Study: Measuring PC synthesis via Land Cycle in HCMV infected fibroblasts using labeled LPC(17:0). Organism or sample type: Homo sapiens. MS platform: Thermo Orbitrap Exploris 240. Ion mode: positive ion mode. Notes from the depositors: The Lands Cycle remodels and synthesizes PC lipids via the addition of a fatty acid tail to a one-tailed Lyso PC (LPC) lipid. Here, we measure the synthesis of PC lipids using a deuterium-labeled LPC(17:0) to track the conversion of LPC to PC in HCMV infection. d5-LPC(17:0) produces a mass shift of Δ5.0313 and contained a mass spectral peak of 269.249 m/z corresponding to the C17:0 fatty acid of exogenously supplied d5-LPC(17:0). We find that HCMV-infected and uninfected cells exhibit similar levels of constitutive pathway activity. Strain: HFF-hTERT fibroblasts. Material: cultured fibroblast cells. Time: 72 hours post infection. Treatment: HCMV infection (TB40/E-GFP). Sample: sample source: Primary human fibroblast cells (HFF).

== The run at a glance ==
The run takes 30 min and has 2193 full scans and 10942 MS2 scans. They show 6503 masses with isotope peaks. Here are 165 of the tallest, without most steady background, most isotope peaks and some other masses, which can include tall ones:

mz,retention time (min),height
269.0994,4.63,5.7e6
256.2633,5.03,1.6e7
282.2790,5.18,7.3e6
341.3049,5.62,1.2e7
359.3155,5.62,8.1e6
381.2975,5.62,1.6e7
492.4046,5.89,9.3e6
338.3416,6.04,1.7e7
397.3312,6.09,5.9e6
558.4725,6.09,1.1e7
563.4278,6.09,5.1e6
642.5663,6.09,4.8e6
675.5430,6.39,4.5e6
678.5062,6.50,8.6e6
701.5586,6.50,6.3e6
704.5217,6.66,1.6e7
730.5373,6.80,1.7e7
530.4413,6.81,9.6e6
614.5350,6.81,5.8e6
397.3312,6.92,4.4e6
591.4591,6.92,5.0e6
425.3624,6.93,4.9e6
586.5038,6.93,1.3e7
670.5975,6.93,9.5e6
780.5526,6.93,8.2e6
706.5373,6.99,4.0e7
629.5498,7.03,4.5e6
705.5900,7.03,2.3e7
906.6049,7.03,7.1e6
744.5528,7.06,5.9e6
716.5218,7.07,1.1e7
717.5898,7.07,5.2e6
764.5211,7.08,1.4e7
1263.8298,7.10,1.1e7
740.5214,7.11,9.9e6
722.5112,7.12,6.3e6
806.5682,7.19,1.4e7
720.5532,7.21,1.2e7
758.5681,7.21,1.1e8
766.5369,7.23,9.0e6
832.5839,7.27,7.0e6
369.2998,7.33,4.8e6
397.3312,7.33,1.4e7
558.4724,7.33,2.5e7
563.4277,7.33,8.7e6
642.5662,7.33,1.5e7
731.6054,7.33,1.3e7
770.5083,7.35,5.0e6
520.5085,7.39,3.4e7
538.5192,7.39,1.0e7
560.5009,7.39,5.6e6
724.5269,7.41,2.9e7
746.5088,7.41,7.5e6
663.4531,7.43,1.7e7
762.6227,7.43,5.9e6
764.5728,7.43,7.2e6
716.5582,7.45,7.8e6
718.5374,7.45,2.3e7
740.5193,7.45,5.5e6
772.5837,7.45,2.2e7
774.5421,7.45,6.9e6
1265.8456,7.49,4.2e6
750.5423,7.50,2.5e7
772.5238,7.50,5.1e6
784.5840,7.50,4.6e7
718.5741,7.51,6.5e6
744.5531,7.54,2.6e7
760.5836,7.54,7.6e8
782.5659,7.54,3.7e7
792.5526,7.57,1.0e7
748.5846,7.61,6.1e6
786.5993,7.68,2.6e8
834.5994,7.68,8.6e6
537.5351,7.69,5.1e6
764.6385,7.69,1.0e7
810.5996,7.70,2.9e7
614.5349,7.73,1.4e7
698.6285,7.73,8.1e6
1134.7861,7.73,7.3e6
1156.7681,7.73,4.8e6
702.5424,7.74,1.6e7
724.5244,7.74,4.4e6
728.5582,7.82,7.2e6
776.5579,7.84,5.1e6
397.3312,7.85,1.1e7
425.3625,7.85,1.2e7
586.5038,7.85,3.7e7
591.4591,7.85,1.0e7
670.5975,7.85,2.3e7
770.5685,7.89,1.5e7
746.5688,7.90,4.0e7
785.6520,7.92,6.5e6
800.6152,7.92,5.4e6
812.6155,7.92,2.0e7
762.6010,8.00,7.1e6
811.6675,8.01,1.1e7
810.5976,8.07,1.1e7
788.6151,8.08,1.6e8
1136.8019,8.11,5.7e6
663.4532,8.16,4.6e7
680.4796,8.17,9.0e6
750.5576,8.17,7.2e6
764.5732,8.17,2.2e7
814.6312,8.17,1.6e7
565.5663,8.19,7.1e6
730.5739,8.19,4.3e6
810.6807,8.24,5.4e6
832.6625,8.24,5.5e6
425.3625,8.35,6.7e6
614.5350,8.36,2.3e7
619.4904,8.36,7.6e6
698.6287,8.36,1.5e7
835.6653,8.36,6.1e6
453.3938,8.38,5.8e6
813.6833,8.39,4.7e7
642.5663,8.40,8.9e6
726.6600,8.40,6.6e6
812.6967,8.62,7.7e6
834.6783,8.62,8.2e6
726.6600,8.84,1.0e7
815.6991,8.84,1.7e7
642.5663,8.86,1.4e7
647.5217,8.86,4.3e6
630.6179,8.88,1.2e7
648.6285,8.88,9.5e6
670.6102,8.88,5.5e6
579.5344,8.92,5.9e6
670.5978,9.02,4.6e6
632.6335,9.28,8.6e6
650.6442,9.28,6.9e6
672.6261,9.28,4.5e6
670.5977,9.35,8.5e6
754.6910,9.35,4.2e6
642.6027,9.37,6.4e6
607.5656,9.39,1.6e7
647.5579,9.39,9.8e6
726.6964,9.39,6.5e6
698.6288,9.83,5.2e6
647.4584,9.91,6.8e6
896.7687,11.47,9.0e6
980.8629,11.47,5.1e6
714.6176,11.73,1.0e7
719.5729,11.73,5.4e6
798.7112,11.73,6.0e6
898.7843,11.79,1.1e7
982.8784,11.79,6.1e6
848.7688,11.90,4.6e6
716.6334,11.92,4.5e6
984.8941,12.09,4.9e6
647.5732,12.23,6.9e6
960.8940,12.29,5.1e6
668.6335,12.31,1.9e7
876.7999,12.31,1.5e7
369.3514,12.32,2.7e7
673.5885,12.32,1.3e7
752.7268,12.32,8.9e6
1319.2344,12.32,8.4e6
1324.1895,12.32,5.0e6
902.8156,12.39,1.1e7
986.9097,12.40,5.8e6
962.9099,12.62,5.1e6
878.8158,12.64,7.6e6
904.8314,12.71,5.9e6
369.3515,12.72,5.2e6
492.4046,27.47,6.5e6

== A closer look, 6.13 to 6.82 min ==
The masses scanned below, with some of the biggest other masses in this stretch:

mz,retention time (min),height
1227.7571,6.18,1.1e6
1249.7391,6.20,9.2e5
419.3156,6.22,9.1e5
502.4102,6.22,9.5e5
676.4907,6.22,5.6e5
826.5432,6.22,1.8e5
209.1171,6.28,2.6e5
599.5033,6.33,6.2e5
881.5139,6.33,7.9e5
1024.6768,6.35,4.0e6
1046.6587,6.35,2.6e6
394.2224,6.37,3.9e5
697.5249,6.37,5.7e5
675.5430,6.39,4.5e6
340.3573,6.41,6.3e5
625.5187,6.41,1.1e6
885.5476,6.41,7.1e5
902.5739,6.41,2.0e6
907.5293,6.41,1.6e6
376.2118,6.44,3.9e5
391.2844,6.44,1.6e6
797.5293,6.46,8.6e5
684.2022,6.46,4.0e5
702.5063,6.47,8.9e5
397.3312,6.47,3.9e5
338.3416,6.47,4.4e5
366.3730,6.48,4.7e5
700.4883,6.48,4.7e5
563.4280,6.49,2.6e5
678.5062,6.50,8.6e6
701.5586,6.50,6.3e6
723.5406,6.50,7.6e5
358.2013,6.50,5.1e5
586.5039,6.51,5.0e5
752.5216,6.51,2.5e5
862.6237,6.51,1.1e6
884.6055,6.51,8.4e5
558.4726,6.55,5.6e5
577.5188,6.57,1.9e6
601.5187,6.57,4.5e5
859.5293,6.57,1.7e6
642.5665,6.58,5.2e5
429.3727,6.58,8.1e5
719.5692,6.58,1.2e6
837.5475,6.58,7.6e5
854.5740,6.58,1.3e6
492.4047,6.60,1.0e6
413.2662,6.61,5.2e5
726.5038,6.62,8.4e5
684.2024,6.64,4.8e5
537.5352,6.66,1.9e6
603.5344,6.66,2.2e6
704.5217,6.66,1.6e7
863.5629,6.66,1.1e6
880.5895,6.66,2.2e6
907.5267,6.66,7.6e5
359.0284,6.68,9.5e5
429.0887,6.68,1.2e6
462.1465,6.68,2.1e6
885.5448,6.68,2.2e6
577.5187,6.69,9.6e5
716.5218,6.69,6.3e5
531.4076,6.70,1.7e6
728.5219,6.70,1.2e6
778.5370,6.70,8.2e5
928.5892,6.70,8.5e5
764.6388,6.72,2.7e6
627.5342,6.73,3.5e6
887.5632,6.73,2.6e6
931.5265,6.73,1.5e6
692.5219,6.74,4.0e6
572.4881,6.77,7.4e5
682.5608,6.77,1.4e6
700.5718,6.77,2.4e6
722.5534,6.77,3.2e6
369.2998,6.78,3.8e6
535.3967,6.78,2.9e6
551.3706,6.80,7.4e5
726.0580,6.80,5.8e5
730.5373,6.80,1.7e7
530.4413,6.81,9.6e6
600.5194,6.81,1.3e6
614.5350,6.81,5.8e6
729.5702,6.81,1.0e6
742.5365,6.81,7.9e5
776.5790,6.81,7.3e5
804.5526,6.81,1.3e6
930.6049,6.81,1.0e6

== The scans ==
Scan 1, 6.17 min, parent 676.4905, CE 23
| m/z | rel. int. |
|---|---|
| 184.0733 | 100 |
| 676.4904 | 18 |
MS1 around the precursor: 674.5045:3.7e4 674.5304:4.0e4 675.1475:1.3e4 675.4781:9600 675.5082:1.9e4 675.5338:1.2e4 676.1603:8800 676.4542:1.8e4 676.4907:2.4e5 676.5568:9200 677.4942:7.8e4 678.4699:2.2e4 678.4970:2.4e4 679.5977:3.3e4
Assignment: Ion C36H71NO8P+, likely [M+H]+ of C36H70NO8P; structure open. Estimated probability 0.91. Class: Glycerophospholipids.
Peaks:
  184.0733: C5H15NO4P+
  676.4904: precursor

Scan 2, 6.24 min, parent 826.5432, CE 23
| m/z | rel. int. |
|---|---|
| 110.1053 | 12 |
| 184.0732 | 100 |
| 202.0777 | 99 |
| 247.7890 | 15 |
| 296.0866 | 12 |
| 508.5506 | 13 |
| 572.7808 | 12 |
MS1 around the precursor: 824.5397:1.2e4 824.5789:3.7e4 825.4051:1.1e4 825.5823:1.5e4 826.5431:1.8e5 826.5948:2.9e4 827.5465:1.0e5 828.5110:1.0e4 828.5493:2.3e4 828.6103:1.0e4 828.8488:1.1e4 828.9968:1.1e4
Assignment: Composition C41H81NO13P+; not identified further. Estimated probability 0.94. Class: Glycerophospholipids. This ion alone may not settle the call.
Peaks:
  184.0732: C5H15NO4P+

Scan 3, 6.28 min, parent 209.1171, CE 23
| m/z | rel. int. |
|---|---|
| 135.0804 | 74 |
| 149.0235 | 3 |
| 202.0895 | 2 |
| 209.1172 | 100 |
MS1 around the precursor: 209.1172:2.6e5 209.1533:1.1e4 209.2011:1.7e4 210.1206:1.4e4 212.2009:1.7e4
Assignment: Composition C12H17O3+; not identified further. Estimated probability 0.95.
Peaks:
  135.0804: C9H11O+ (loss of C3H6O2)
  209.1172: precursor
Structure candidates for C12H16O3 [M+H]+, most likely first:
  ethyl 2-(4-methoxyphenyl)propanoate, CCOC(=O)C(C)c1ccc(OC)cc1 (0.15)
  none of these (0.85)

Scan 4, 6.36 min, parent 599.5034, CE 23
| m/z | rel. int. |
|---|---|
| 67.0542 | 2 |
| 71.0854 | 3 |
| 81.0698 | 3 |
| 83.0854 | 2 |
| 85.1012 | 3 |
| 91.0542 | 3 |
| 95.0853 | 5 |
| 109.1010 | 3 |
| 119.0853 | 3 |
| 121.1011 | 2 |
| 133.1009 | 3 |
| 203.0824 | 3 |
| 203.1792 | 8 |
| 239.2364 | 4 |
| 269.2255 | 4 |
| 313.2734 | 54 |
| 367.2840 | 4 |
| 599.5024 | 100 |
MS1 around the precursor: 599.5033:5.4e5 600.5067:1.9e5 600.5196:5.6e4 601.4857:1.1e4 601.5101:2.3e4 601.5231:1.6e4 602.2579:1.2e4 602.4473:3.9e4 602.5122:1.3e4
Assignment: Ion formula probably C39H67O4+. Estimated probability 0.69.
Peaks:
  67.0542: C5H7+
  71.0854: C5H11+
  81.0698: C6H9+
  83.0854: C6H11+
  85.1012: C6H13+
  91.0542: C7H7+
  95.0853: C7H11+
  109.1010: C8H13+
  119.0853: C9H11+
  121.1011: C9H13+
  133.1009: C10H13+
  203.1792: C15H23+
  239.2364: C16H31O+
  269.2255: C20H29+
  313.2734: C19H37O3+
  367.2840: C22H39O4+
  599.5024: precursor

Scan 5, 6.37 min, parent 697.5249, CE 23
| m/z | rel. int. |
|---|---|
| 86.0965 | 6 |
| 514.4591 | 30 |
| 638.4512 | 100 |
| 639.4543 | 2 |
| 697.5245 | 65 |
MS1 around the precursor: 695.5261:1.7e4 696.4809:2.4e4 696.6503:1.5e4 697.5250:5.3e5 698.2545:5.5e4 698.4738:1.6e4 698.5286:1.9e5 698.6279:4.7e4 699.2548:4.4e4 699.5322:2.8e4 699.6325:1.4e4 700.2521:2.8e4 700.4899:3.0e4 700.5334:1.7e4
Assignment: [M+Na]+ of SM 32:1;O2, C37H75N2O6P. Estimated probability 0.93.
Peaks:
  86.0965: C5H12N+
  514.4591: C32H61NNaO2+
  638.4512: C34H66NNaO6P+ (loss of C3H9N)
  697.5245: precursor

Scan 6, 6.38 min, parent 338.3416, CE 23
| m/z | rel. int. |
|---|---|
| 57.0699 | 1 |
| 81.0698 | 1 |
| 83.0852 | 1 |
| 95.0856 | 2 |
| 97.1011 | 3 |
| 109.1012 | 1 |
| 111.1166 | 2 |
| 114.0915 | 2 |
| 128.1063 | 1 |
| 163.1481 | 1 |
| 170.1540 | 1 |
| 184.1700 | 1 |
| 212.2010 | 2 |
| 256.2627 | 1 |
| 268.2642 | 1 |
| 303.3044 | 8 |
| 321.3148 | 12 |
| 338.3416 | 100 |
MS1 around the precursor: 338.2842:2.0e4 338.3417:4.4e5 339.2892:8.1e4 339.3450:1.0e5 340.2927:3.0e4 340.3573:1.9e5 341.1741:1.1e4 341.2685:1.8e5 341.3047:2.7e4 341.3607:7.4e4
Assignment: Ion C22H44NO+, likely [M+H]+ of C22H43NO; structure open. Estimated probability 0.95.
Peaks:
  57.0699: C4H9+
  81.0698: C6H9+
  83.0852: C6H11+
  95.0856: C7H11+
  97.1011: C7H13+
  109.1012: C8H13+
  111.1166: C8H15+
  114.0915: C6H12NO+
  128.1063: C7H14NO+
  163.1481: C12H19+
  170.1540: C10H20NO+
  184.1700: C11H22NO+
  212.2010: C13H26NO+
  256.2627: C16H34NO+ (loss of C6H10)
  268.2642: C17H34NO+ (loss of C5H10)
  303.3044: C22H39+ (loss of H2O + NH3)
  321.3148: C22H41O+ (loss of NH3)
  338.3416: precursor

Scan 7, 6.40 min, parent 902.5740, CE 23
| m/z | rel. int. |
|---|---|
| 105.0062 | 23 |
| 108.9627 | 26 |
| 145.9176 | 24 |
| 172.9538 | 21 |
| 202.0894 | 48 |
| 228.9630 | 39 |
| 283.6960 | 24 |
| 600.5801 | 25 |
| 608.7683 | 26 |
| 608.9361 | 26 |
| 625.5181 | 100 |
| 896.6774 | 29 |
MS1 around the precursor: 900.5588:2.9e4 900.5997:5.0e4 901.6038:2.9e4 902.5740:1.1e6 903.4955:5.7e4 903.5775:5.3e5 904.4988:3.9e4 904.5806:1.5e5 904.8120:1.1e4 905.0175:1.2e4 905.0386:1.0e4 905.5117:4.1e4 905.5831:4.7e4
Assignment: Lipid: PI 38:5 (C47H81O13P, [M+NH4]+). Only the total of carbons and double bonds is known.

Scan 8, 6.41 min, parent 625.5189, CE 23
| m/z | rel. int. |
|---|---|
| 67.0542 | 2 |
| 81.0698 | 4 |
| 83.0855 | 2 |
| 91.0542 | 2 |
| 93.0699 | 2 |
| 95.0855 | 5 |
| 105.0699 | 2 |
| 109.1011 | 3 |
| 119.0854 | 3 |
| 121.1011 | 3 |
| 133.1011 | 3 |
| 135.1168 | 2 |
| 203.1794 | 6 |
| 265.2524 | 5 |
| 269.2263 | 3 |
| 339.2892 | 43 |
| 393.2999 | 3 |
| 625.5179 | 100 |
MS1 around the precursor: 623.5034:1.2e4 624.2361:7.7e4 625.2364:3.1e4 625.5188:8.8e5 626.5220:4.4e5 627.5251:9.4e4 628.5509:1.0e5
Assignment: Elutes with scan 7, whose fragments include this mass, so it may be a piece formed before the scan. Going by this scan only: Ion C41H69O4+, likely [M+H-H2O]+ of C41H70O5; structure open. Estimated probability 0.96. Class: Glycerolipids.
Peaks:
  67.0542: C5H7+
  81.0698: C6H9+
  83.0855: C6H11+
  91.0542: C7H7+
  93.0699: C7H9+
  95.0855: C7H11+
  105.0699: C8H9+
  109.1011: C8H13+
  119.0854: C9H11+
  121.1011: C9H13+
  133.1011: C10H13+
  135.1168: C10H15+
  203.1794: C15H23+
  265.2524: C18H33O+
  269.2263: C20H29+
  339.2892: C21H39O3+
  393.2999: C24H41O4+
  625.5179: precursor

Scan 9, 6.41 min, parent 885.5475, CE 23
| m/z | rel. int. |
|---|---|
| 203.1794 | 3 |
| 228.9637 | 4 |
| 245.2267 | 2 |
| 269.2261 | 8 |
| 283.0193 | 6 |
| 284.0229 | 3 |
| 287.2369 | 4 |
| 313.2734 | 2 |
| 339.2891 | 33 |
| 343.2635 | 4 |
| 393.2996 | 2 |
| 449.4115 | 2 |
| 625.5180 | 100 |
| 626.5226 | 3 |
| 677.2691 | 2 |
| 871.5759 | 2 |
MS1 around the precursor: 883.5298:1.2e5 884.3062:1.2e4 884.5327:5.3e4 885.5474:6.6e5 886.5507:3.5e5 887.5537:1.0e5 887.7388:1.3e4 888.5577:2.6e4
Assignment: Comes out with scan 7, and the two masses fit one molecule, C47H81O13P, as [M+NH4]+ there and [M+H]+ here. The ion is then C47H82O13P+.
Peaks:
  269.2261: C20H29+
  339.2891: C21H39O3+
  343.2635: C23H35O2+

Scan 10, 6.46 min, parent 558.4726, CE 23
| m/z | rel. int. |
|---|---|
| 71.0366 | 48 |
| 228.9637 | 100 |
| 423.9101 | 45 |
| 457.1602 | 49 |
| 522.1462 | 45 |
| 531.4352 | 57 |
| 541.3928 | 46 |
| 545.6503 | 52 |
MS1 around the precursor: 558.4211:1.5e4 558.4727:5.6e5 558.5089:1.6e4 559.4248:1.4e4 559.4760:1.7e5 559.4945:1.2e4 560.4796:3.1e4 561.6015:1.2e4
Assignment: Composition C32H64NO6+; not identified further. A better scan would help confirm this. Much of the strong signal is not assigned to this ion.

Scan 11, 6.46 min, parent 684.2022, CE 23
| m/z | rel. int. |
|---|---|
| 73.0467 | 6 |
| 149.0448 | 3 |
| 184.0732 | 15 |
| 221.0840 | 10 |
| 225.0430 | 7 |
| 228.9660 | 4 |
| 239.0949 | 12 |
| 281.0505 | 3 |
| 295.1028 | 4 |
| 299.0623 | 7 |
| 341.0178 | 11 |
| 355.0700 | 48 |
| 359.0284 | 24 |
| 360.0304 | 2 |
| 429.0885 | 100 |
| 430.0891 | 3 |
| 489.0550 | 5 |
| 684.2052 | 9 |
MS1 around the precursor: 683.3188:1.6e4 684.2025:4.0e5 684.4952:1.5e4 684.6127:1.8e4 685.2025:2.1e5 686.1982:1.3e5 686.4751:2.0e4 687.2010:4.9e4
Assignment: Likely siloxane background ion. Estimated probability 0.95.

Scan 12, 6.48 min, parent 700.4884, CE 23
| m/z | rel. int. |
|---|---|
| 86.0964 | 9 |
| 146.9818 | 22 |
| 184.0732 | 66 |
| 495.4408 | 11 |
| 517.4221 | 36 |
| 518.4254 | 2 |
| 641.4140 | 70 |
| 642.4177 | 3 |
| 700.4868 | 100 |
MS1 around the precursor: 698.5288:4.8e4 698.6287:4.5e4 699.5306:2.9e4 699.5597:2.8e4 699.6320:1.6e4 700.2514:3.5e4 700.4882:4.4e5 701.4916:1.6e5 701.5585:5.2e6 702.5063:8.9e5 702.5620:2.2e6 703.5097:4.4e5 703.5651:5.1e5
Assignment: Composition C36H72NNaO8P+; not identified further. Estimated probability 0.99. Class: Glycerophospholipids.
Peaks:
  86.0964: C5H12N+
  146.9818: C2H5NaO4P+
  495.4408: C31H59O4+
  517.4221: C31H58NaO4+
  641.4140: C33H63NaO8P+ (loss of C3H9N)
  700.4868: precursor

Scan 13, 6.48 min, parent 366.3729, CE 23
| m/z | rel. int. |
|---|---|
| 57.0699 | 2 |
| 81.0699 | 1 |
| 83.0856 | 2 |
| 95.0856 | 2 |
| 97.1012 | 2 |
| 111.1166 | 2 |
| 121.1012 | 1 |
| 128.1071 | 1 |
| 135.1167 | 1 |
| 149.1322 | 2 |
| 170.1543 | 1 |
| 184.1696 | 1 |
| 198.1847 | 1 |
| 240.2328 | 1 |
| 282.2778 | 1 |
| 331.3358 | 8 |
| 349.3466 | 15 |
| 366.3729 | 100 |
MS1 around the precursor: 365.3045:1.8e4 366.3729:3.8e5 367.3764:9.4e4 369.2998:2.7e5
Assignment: Composition C24H48NO+; not identified further. Estimated probability 1.00. Class: Fatty Acyls.
Peaks:
  57.0699: C4H9+
  81.0699: C6H9+
  83.0856: C6H11+
  95.0856: C7H11+
  97.1012: C7H13+
  111.1166: C8H15+
  121.1012: C9H13+
  128.1071: C7H14NO+
  135.1167: C10H15+
  149.1322: C11H17+
  170.1543: C10H20NO+
  184.1696: C11H22NO+
  198.1847: C12H24NO+
  240.2328: C15H30NO+
  331.3358: C24H43+ (loss of H2O + NH3)
  349.3466: C24H45O+ (loss of NH3)
  366.3729: precursor

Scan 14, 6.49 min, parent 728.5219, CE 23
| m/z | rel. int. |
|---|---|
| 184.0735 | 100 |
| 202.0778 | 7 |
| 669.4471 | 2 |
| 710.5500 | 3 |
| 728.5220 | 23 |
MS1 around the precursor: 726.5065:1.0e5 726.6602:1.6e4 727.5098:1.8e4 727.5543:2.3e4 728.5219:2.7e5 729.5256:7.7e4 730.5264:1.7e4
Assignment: [M+H]+ of PC 32:3, C40H74NO8P. Estimated probability 0.96.
Peaks:
  184.0735: C5H15NO4P+
  728.5220: precursor

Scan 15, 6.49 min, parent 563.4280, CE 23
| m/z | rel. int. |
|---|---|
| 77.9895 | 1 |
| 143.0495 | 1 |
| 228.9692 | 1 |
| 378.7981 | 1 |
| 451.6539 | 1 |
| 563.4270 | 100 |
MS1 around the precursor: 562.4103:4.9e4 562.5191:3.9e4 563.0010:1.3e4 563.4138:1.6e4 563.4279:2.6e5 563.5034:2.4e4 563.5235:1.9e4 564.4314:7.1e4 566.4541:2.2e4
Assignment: Ion formula probably C32H60NaO6+. This ion alone may not settle the call.

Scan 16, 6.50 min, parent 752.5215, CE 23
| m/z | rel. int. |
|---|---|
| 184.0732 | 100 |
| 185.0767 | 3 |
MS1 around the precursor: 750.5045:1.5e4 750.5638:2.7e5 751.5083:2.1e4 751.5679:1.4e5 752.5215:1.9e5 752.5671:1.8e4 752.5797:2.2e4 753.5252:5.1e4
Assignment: Lipid: PC 34:5 (C42H74NO8P, [M+H]+).
Peaks:
  184.0732: C5H15NO4P+

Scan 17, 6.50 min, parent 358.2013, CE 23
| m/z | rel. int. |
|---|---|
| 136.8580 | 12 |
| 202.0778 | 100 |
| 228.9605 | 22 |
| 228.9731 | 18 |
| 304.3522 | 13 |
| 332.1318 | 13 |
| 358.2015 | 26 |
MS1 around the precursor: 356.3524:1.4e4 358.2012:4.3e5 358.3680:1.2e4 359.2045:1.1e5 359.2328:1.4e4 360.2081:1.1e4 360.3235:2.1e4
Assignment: Composition C21H28NO4+; not identified further. A better scan would help confirm this.

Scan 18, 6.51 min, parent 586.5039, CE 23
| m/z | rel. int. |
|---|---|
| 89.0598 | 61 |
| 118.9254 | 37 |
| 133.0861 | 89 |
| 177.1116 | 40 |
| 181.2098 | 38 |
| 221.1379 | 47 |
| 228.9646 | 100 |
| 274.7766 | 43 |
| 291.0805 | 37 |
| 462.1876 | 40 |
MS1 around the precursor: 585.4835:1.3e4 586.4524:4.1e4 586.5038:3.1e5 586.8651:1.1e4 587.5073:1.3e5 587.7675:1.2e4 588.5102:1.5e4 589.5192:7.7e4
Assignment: Composition C34H68NO6+; not identified further. A better scan would help confirm this.

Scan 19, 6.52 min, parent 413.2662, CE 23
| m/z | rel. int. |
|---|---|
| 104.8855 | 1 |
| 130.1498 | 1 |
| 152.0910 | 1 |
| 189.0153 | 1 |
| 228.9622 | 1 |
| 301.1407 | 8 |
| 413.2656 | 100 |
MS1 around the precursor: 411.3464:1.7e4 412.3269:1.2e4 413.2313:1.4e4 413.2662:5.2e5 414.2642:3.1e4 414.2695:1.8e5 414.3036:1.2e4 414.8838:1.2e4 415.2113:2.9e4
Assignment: [M+Na]+ of C24H38O4; a weak lead is Dioctyl Phthalate, CCCCCCCCOC(=O)c1ccccc1C(=O)OCCCCCCCC or something close to it. Estimated probability 0.53. Class: Benzene and substituted derivatives.
Peaks:
  189.0153: C8H6NaO4+
  301.1407: C16H22NaO4+
  413.2656: precursor

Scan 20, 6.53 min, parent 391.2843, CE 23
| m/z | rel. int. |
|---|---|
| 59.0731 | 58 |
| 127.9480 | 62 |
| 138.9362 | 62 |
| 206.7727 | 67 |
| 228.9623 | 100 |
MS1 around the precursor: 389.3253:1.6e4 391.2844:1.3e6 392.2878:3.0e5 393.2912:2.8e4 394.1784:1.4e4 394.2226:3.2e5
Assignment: Composition C24H39O4+; not identified further. This ion alone may not settle the call. Much of the strong signal is not assigned to this ion.

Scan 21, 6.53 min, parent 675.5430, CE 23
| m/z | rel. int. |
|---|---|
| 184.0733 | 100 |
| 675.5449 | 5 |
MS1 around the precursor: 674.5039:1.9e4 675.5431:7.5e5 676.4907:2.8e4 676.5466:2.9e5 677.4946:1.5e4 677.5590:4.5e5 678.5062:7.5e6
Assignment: Appears at about the same time as scan 5, and the two masses fit one molecule, C37H75N2O6P, as [M+Na]+ there and [M+H]+ here. That would make the ion C37H76N2O6P+.
Peaks:
  184.0733: C5H15NO4P+
  675.5449: precursor

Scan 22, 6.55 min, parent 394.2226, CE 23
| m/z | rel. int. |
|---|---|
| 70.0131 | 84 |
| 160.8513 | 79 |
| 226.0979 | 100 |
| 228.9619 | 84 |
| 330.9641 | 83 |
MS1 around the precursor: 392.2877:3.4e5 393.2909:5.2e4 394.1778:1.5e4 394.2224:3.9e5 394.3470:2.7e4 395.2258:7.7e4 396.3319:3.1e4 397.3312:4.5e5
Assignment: Ion formula probably C21H32NO6+. A better scan would help confirm this.

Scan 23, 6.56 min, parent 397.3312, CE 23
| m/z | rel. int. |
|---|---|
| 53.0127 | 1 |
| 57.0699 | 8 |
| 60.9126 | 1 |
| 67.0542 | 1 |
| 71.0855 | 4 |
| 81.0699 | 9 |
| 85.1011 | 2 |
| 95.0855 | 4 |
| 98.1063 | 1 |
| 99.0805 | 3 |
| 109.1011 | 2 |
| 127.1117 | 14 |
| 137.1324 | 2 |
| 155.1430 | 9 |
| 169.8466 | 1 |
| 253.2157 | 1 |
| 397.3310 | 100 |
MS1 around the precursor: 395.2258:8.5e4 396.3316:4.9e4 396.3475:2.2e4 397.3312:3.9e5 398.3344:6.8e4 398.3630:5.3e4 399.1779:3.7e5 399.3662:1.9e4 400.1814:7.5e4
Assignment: Composition C24H45O4+; not identified further. Estimated probability 0.99. Class: Fatty Acyls.
Peaks:
  57.0699: C4H9+
  67.0542: C5H7+
  71.0855: C5H11+
  81.0699: C6H9+
  85.1011: C6H13+
  95.0855: C7H11+
  99.0805: C6H11O+
  109.1011: C8H13+
  127.1117: C8H15O+
  137.1324: C10H17+
  155.1430: C10H19O+
  253.2157: C16H29O2+
  397.3310: precursor
Structure candidates for C24H46O5 [M+H-H2O]+, most likely first:
  [2-(hydroxymethyl)-2-(octanoyloxymethyl)butyl] decanoate, CCCCCCCCCC(=O)OCC(CC)(CO)COC(=O)CCCCCCC (0.18)
  none of these (0.82)

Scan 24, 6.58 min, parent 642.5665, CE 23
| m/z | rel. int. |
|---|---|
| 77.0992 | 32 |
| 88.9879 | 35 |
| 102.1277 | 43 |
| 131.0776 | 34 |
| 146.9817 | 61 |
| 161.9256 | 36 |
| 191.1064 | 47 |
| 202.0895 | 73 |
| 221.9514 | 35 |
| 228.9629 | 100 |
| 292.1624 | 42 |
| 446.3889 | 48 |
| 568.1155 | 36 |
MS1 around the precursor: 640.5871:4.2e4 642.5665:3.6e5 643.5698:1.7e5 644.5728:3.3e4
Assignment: Ion formula probably C38H76NO6+. A better scan would help confirm this. Much of the strong signal is not assigned to this ion.

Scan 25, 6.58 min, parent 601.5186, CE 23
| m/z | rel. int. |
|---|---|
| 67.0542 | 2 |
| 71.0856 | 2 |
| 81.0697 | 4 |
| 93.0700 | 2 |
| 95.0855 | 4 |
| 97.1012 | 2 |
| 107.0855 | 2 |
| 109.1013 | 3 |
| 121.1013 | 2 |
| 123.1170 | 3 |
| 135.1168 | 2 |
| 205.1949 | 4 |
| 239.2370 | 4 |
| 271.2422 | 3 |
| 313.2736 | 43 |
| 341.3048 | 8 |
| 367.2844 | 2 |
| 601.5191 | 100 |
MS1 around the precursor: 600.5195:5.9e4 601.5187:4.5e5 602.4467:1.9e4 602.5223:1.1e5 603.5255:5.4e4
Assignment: Ion formula probably C39H69O4+. Estimated probability 0.84.
Peaks:
  67.0542: C5H7+
  71.0856: C5H11+
  81.0697: C6H9+
  93.0700: C7H9+
  95.0855: C7H11+
  97.1012: C7H13+
  107.0855: C8H11+
  109.1013: C8H13+
  121.1013: C9H13+
  123.1170: C9H15+
  135.1168: C10H15+
  205.1949: C15H25+
  239.2370: C16H31O+
  271.2422: C20H31+
  313.2736: C19H37O3+
  341.3048: C21H41O3+
  367.2844: C22H39O4+
  601.5191: precursor

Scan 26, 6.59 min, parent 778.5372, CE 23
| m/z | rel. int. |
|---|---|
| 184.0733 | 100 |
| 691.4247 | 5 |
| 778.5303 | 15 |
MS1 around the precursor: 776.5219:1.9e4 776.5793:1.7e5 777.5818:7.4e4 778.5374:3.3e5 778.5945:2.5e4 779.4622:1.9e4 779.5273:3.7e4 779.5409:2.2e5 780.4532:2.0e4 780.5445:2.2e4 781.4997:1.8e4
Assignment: Ion C44H77NO8P+, likely [M+H]+ of C44H76NO8P; structure open. Estimated probability 0.96. Class: Glycerophospholipids.
Peaks:
  184.0733: C5H15NO4P+
  778.5303: precursor

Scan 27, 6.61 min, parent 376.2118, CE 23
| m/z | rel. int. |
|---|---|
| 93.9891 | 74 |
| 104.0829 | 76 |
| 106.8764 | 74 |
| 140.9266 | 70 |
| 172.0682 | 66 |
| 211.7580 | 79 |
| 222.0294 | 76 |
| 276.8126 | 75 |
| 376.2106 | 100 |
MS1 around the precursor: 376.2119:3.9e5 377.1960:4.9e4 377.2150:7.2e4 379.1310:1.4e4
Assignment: Ion formula probably C21H30NO5+. This ion alone may not settle the call. Much of the strong signal is not assigned to this ion.

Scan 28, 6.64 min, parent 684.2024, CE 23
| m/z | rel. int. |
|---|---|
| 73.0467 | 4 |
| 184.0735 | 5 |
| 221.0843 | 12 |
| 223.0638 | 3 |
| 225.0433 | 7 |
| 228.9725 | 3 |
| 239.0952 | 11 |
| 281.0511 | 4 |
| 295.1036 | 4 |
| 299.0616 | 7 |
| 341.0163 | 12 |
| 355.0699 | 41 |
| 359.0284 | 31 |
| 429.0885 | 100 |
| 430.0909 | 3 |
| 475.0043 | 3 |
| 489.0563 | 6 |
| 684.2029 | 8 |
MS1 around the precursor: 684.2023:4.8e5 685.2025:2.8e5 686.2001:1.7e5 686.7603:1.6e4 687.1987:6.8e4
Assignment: Likely siloxane background ion. Estimated probability 0.95.

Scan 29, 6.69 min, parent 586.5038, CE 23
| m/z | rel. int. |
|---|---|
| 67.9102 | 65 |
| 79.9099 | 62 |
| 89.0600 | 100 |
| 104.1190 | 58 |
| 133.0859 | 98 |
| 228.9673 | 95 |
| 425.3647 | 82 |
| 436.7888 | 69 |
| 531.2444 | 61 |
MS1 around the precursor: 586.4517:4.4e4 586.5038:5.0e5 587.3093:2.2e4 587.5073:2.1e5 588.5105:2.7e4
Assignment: Ion formula probably C34H68NO6+.

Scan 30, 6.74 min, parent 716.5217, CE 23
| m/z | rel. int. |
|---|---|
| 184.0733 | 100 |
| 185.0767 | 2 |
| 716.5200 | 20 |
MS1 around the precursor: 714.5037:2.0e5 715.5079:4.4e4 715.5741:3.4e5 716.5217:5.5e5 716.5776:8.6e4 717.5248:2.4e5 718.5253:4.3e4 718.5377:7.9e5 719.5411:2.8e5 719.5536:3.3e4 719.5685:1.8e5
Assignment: Ion C39H75NO8P+, likely [M+H]+ of C39H74NO8P; structure open. Estimated probability 0.86.
Peaks:
  184.0733: C5H15NO4P+
  716.5200: precursor

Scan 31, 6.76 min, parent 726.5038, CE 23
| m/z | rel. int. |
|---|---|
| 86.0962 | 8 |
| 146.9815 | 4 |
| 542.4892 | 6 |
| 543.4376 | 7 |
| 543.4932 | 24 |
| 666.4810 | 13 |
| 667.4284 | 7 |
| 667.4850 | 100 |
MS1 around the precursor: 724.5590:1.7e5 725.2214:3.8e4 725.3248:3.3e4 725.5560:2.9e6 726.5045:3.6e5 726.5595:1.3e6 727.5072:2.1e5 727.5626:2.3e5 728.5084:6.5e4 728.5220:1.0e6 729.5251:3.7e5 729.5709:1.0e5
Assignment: Ion formula probably C38H74NNaO8P+. The spectrum may be mixed.

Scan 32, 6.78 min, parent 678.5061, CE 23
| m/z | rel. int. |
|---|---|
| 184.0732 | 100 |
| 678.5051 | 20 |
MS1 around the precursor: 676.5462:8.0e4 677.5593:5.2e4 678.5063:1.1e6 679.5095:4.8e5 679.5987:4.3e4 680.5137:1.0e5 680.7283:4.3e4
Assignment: Ion C36H73NO8P+, likely [M+H]+ of C36H72NO8P; structure open. A better scan would help confirm this. Estimated probability 0.78.
Peaks:
  184.0732: C5H15NO4P+
  678.5051: precursor

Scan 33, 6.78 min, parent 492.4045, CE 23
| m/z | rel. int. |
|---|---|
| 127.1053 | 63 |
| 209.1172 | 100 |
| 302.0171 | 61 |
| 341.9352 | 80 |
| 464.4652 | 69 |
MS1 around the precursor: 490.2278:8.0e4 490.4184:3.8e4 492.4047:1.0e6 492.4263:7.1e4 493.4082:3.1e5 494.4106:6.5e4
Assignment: Ion formula probably C30H54NO4+. Much of the strong signal is not assigned to this ion.

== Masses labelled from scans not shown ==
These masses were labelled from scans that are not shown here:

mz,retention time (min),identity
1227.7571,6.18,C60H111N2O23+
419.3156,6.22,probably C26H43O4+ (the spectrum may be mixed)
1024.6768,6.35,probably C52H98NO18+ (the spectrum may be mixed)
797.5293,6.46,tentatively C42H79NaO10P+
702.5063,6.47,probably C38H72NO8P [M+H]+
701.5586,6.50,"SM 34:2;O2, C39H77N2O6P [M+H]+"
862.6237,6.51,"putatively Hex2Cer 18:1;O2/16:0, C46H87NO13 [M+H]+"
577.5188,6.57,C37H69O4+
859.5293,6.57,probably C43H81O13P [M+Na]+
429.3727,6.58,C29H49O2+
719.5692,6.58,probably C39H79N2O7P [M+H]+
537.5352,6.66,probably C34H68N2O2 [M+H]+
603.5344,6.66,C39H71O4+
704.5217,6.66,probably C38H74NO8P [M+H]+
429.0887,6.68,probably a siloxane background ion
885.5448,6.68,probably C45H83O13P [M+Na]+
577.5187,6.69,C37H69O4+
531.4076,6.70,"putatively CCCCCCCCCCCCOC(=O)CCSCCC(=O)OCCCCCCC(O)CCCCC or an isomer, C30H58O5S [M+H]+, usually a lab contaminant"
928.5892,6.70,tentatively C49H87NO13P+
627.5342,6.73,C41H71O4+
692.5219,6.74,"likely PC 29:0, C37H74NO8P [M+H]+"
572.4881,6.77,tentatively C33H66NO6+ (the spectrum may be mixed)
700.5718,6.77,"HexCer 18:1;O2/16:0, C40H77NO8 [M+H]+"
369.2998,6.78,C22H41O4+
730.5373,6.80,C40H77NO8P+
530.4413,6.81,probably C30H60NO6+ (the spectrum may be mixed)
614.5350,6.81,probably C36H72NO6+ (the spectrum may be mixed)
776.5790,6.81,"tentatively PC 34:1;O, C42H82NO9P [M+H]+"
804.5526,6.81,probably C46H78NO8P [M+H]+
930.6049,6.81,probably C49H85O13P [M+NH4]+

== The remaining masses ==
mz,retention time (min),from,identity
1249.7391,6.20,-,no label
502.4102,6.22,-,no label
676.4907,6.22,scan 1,probably C36H70NO8P [M+H]+
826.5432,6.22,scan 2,probably C41H81NO13P+
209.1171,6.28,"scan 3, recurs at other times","C12H17O3+ (perhaps background, or a peak's tail)"
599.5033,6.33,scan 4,tentatively C39H67O4+
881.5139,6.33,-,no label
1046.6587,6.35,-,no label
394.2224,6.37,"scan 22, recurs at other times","tentatively C21H32NO6+ (perhaps background, or a peak's tail)"
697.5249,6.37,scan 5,"SM 32:1;O2, C37H75N2O6P [M+Na]+"
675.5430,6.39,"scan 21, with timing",probably [M+H]+ of the molecule that gives 697.5249 (SM 32:1;O2)
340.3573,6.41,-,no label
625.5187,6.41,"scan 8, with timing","C41H69O4+, probably an in-source fragment of the molecule that gives 902.5739 (PI 38:5)"
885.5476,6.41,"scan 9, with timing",probably [M+H]+ of the molecule that gives 902.5739 (PI 38:5)
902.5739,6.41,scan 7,"PI 38:5, C47H81O13P [M+NH4]+"
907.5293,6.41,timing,probably [M+Na]+ of the molecule that gives 902.5739 (PI 38:5)
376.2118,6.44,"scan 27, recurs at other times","tentatively C21H30NO5+ (the spectrum may be mixed) (perhaps background, or a peak's tail)"
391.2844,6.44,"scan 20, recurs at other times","probably C24H39O4+ (the spectrum may be mixed) (perhaps background, or a peak's tail)"
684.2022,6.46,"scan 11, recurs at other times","probably a siloxane background ion (perhaps background, or a peak's tail)"
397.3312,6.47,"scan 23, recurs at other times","C24H45O4+ (perhaps background, or a peak's tail)"
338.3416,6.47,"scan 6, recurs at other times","probably C22H43NO [M+H]+ (perhaps background, or a peak's tail)"
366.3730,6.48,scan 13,C24H48NO+
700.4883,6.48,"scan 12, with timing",probably [M+Na]+ of the molecule that gives 678.5062 (C36H72NO8P)
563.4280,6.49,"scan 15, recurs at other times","tentatively C32H60NaO6+ (perhaps background, or a peak's tail)"
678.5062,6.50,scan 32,probably C36H72NO8P [M+H]+
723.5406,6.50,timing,probably [M+Na]+ of the molecule that gives 701.5586 (SM 34:2;O2)
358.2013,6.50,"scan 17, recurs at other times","probably C21H28NO4+ (perhaps background, or a peak's tail)"
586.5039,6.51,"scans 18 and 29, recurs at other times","probably C34H68NO6+ (perhaps background, or a peak's tail)"
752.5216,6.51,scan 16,"PC 34:5, C42H74NO8P [M+H]+"
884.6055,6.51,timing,probably [M+Na]+ of the molecule that gives 862.6237 (putatively Hex2Cer 18:1;O2/16:0)
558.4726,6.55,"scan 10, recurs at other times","probably C32H64NO6+ (the spectrum may be mixed) (perhaps background, or a peak's tail)"
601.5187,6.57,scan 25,tentatively C39H69O4+
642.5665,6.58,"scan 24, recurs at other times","tentatively C38H76NO6+ (the spectrum may be mixed) (perhaps background, or a peak's tail)"
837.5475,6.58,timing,probably [M+H]+ of the molecule that gives 859.5293 (C43H81O13P)
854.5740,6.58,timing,probably [M+NH4]+ of the molecule that gives 859.5293 (C43H81O13P)
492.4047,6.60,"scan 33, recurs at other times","tentatively C30H54NO4+ (the spectrum may be mixed) (perhaps background, or a peak's tail)"
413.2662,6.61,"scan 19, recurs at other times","tentatively Dioctyl Phthalate or an isomer, C24H38O4 [M+Na]+, usually a lab contaminant (perhaps background, or a peak's tail)"
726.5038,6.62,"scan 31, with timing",probably [M+Na]+ of the molecule that gives 704.5217 (C38H74NO8P)
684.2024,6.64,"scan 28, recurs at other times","probably a siloxane background ion (perhaps background, or a peak's tail)"
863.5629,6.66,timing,probably [M+H]+ of the molecule that gives 885.5448 (C45H83O13P)
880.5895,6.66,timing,probably [M+NH4]+ of the molecule that gives 885.5448 (C45H83O13P)
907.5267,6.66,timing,probably [M+2Na-H]+ of the molecule that gives 885.5448 (C45H83O13P)
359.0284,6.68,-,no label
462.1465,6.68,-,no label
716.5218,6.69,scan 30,probably C39H74NO8P [M+H]+
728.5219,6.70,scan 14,"PC 32:3, C40H74NO8P [M+H]+"
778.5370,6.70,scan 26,probably C44H76NO8P [M+H]+
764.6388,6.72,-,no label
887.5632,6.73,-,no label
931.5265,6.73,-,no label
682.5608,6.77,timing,probably [M+H-H2O]+ of the molecule that gives 700.5718 (HexCer 18:1;O2/16:0)
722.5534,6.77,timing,probably [M+Na]+ of the molecule that gives 700.5718 (HexCer 18:1;O2/16:0)
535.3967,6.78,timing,probably [M+Na]+ of the molecule that gives 530.4413 (C30H56O6)
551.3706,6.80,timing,probably [M+K]+ of the molecule that gives 530.4413 (C30H56O6)
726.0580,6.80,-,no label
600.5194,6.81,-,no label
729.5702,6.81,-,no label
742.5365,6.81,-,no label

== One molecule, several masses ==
- At 6.37 min, 2 masses probably come from one molecule, SM 32:1;O2 (C37H75N2O6P): 697.5249 [M+Na]+ and 675.5430 [M+H]+.
- At 6.41 min, 4 masses probably come from one molecule, PI 38:5 (C47H81O13P): 902.5739 [M+NH4]+, 885.5476 [M+H]+, 907.5293 [M+Na]+ and 625.5187 fragment.
- At 6.50 min, 2 masses probably come from one molecule, SM 34:2;O2 (C39H77N2O6P): 701.5586 [M+H]+ and 723.5406 [M+Na]+.
- At 6.50 min, 2 masses probably come from one molecule, C36H72NO8P: 678.5062 [M+H]+ and 700.4883 [M+Na]+.
- At 6.51 min, 2 masses probably come from one molecule, putatively Hex2Cer 18:1;O2/16:0 (C46H87NO13): 862.6237 [M+H]+ and 884.6055 [M+Na]+.
- At 6.57 min, 3 masses probably come from one molecule, C43H81O13P: 859.5293 [M+Na]+, 837.5475 [M+H]+ and 854.5740 [M+NH4]+.
- At 6.66 min, 2 masses probably come from one molecule, C38H74NO8P: 704.5217 [M+H]+ and 726.5038 [M+Na]+.
- At 6.68 min, 4 masses probably come from one molecule, C45H83O13P: 885.5448 [M+Na]+, 863.5629 [M+H]+, 880.5895 [M+NH4]+ and 907.5267 [M+2Na-H]+.
- At 6.77 min, 3 masses probably come from one molecule, HexCer 18:1;O2/16:0 (C40H77NO8): 700.5718 [M+H]+, 722.5534 [M+Na]+ and 682.5608 [M+H-H2O]+.
- At 6.81 min, 3 masses probably come from one molecule, C30H56O6: 530.4413 [M+NH4]+, 535.3967 [M+Na]+ and 551.3706 [M+K]+.